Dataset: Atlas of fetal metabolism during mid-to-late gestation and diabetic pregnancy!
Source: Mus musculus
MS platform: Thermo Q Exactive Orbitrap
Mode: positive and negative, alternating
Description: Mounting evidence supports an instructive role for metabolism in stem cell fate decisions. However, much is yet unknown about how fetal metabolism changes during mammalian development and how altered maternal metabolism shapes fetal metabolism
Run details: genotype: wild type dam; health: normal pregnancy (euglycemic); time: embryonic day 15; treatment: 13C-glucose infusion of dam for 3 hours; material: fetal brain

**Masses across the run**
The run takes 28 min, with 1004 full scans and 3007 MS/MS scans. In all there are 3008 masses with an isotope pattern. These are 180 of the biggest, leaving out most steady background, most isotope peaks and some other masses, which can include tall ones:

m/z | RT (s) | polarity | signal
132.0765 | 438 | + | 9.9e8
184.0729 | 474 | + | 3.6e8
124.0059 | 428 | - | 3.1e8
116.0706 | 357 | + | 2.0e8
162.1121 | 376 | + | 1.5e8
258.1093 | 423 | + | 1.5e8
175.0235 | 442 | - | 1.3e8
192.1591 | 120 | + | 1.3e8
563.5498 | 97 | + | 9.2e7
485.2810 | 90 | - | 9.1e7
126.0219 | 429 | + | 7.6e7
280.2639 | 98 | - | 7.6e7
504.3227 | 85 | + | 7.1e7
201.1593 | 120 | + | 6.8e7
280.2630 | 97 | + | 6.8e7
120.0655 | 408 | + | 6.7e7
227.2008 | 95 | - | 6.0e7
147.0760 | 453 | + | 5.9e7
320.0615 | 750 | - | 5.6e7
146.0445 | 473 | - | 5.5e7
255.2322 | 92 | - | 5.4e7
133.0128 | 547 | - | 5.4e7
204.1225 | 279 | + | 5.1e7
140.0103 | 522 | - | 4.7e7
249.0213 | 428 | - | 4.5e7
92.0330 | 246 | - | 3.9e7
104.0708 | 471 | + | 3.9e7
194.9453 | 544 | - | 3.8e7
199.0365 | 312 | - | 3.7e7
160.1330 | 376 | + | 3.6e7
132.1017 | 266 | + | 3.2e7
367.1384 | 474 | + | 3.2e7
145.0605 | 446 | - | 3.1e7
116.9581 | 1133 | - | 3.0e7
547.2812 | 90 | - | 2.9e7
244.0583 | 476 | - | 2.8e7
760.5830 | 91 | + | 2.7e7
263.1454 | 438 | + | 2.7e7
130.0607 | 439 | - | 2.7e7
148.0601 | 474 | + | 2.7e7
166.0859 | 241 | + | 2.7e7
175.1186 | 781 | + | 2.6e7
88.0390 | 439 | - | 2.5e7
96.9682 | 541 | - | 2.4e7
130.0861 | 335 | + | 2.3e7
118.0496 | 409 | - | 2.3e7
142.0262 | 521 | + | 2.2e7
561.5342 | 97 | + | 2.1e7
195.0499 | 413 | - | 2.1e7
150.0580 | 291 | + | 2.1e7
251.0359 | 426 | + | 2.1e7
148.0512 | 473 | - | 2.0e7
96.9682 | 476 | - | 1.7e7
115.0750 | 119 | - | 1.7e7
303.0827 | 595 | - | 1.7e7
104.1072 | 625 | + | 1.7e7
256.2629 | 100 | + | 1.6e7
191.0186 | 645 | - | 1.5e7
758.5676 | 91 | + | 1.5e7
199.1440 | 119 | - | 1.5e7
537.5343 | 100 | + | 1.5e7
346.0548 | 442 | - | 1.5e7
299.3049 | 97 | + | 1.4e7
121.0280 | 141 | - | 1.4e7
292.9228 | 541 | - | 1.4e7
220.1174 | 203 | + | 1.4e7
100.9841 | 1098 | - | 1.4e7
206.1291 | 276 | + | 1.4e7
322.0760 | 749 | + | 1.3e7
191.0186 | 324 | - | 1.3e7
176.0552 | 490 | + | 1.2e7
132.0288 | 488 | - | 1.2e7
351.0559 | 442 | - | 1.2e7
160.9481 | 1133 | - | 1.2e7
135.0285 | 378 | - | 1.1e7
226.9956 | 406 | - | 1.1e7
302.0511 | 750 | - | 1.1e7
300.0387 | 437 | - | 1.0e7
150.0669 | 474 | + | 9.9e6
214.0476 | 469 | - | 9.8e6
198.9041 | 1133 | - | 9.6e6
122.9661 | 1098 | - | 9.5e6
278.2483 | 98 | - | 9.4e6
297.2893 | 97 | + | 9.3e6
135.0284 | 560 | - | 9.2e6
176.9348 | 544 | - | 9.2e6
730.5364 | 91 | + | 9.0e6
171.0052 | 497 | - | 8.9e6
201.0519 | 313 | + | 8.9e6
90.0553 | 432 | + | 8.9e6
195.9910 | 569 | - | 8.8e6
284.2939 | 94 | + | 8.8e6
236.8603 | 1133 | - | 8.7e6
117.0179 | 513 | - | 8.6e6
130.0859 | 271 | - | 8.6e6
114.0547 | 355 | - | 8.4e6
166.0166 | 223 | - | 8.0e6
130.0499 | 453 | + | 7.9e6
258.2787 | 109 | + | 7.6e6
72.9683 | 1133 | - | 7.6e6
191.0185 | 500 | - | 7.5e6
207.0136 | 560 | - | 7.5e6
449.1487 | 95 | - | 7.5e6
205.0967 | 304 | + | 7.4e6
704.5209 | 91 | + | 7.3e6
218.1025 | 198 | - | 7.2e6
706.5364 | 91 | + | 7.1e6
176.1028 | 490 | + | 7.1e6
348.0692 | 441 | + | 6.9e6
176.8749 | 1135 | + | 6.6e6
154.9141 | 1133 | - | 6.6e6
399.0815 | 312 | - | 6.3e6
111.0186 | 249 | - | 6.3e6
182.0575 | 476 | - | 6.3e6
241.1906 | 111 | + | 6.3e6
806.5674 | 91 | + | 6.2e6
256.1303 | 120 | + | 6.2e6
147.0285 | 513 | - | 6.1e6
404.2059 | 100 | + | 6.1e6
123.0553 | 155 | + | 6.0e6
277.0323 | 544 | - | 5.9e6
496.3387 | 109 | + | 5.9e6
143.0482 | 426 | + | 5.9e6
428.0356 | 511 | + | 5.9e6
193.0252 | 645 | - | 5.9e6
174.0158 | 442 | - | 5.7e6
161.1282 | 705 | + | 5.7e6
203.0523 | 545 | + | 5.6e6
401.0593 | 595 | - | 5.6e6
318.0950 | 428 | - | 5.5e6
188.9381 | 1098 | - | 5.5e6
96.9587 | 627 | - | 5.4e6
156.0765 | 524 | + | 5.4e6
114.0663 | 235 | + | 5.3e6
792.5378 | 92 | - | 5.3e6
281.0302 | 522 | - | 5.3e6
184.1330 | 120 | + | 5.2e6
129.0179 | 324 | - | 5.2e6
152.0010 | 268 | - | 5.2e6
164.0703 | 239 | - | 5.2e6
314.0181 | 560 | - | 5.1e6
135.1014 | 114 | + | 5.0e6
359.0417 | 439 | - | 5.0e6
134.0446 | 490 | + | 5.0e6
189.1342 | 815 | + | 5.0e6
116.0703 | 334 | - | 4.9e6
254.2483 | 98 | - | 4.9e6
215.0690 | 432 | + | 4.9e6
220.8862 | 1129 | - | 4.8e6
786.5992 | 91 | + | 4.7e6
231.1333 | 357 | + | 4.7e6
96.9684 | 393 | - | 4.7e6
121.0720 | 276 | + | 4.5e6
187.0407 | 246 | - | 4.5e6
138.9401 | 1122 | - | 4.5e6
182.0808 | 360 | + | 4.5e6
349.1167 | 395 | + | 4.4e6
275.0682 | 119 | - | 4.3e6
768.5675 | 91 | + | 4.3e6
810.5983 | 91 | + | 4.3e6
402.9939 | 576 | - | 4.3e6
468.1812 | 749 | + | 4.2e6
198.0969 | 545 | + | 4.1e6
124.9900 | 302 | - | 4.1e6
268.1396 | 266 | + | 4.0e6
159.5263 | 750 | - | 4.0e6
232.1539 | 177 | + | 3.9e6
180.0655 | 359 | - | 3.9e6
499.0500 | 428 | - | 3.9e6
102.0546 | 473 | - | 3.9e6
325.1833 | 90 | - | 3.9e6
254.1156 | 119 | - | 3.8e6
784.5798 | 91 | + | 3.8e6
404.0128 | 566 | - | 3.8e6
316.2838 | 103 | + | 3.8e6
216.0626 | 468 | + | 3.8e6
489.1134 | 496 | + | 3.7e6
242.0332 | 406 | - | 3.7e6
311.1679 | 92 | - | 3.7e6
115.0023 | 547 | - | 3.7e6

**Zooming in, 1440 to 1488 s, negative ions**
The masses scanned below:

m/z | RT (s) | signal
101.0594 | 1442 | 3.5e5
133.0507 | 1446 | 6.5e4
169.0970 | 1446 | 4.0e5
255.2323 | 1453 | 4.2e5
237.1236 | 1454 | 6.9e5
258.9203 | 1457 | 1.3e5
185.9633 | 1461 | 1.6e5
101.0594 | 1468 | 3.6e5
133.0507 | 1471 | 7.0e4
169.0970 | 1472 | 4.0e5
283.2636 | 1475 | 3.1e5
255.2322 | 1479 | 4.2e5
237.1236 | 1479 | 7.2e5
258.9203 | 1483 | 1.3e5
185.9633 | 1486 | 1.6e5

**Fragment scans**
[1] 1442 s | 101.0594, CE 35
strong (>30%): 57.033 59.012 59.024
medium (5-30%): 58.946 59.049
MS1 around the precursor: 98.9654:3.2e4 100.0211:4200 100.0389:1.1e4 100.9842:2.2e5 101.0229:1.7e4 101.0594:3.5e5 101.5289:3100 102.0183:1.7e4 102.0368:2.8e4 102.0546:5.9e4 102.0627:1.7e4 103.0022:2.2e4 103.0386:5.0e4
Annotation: Mass differences fit C2H2O to 59.049, C3H6 to 59.012.

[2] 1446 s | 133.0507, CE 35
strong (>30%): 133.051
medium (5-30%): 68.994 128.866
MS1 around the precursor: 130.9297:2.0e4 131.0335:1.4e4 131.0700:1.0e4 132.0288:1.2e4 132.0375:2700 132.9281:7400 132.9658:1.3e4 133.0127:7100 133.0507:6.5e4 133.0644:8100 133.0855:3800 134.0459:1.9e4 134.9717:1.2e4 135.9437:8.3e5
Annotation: Ion formula probably C5H9O4-. This scan alone may not settle the call.

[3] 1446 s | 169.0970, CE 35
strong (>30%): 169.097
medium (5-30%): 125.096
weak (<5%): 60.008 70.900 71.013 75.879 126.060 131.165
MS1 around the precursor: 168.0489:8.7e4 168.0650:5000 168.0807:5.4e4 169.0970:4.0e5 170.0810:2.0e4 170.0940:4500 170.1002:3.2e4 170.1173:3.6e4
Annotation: Composition C8H13N2O2-; not identified further. This scan alone may not settle the call.

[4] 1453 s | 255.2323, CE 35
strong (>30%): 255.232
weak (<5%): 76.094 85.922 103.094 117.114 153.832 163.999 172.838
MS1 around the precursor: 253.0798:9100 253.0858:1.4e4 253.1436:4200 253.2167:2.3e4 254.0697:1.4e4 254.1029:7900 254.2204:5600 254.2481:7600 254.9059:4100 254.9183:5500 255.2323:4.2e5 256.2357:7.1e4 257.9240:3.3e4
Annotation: Ion formula probably C16H31O2-.

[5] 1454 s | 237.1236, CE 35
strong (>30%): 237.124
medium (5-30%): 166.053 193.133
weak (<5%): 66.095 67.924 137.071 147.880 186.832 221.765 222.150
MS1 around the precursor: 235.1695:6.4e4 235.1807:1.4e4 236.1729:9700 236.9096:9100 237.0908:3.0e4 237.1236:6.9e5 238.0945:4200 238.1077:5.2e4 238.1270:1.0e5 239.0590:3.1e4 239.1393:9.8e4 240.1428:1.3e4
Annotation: Ion formula probably C12H17N2O3-. This scan alone may not settle the call.

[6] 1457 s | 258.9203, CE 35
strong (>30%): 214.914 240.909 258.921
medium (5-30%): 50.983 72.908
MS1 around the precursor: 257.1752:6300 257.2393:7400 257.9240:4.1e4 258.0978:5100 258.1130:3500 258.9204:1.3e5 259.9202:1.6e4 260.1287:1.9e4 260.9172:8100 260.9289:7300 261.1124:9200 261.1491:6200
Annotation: Likely inorganic or metal-containing ion. (p = 0.65)

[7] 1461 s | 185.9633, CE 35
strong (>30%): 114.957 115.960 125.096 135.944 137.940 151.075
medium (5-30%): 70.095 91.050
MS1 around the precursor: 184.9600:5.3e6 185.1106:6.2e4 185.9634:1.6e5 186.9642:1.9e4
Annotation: Likely inorganic or metal-containing ion. (p = 0.80)

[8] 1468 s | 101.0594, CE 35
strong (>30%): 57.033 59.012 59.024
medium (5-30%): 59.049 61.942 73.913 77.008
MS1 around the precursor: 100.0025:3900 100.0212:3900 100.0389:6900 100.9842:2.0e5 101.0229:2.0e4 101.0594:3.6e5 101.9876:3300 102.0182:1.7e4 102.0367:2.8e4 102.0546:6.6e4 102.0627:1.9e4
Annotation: Mass differences fit C2H2O to 59.049, C3H6 to 59.012.

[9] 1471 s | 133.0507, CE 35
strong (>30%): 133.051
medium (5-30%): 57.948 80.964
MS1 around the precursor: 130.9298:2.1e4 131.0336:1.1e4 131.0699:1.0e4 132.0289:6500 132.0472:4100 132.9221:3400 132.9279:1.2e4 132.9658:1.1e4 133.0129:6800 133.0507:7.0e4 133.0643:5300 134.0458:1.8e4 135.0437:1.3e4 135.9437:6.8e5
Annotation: Ion formula probably C5H9O4-. This scan alone may not settle the call.

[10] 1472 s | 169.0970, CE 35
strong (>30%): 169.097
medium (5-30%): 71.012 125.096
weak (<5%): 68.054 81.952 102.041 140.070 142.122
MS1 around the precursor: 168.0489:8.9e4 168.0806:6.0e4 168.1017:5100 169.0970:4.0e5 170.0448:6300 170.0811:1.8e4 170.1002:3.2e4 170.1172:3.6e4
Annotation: Ion formula probably C8H13N2O2-. This spectrum alone may not be enough to confirm it.

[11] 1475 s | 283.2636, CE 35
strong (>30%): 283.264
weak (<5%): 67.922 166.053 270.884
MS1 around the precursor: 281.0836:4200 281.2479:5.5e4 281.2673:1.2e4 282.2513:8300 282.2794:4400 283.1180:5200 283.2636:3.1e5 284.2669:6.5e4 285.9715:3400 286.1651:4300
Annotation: Composition C18H35O2-; not identified further.

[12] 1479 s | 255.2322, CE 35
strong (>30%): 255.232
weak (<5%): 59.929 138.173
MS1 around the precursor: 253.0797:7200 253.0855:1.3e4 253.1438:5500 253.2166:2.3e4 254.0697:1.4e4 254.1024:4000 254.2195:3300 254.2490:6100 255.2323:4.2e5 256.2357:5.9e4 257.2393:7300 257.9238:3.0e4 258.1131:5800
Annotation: Composition C16H31O2-; not identified further. This scan alone may not settle the call.

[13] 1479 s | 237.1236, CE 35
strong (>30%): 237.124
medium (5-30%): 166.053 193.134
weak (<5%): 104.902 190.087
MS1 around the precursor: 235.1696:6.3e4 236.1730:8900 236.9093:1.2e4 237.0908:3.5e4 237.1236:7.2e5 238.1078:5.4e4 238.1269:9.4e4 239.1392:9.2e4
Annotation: Ion formula probably C12H17N2O3-. This scan alone may not settle the call.

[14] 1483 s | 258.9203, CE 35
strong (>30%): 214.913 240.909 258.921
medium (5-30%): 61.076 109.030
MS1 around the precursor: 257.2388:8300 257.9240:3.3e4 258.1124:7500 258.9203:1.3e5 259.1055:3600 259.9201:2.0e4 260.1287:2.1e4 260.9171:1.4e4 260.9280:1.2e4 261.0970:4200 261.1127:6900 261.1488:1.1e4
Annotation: Likely inorganic or metal-containing ion. (p = 0.65)

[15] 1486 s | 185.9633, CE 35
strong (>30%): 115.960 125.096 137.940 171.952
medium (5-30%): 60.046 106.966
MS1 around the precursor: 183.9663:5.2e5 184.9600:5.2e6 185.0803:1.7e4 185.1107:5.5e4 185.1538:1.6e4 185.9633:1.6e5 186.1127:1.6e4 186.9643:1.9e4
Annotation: Likely inorganic or metal-containing ion. This scan alone may not settle the call. (p = 0.78)

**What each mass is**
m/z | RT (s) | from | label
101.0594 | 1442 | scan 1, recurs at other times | unassigned (perhaps background, or a peak's tail)
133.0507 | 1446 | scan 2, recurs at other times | tentatively C5H9O4- (perhaps background, or a peak's tail)
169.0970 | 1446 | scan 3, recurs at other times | probably C8H13N2O2- (perhaps background, or a peak's tail)
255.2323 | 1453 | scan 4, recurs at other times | tentatively C16H31O2- (perhaps background, or a peak's tail)
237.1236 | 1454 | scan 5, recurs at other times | tentatively C12H17N2O3- (perhaps background, or a peak's tail)
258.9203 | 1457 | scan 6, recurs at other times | probably an inorganic or metal-containing ion (perhaps background, or a peak's tail)
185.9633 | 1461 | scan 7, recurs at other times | probably an inorganic or metal-containing ion (perhaps background, or a peak's tail)
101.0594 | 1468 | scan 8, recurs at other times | unassigned (perhaps background, or a peak's tail)
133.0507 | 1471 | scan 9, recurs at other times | tentatively C5H9O4- (perhaps background, or a peak's tail)
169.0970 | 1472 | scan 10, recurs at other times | tentatively C8H13N2O2- (perhaps background, or a peak's tail)
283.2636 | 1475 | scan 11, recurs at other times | probably C18H35O2- (perhaps background, or a peak's tail)
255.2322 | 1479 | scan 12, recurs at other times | probably C16H31O2- (perhaps background, or a peak's tail)
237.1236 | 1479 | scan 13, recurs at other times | tentatively C12H17N2O3- (perhaps background, or a peak's tail)
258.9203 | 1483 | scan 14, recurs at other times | probably an inorganic or metal-containing ion (perhaps background, or a peak's tail)
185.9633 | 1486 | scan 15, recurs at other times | probably an inorganic or metal-containing ion (perhaps background, or a peak's tail)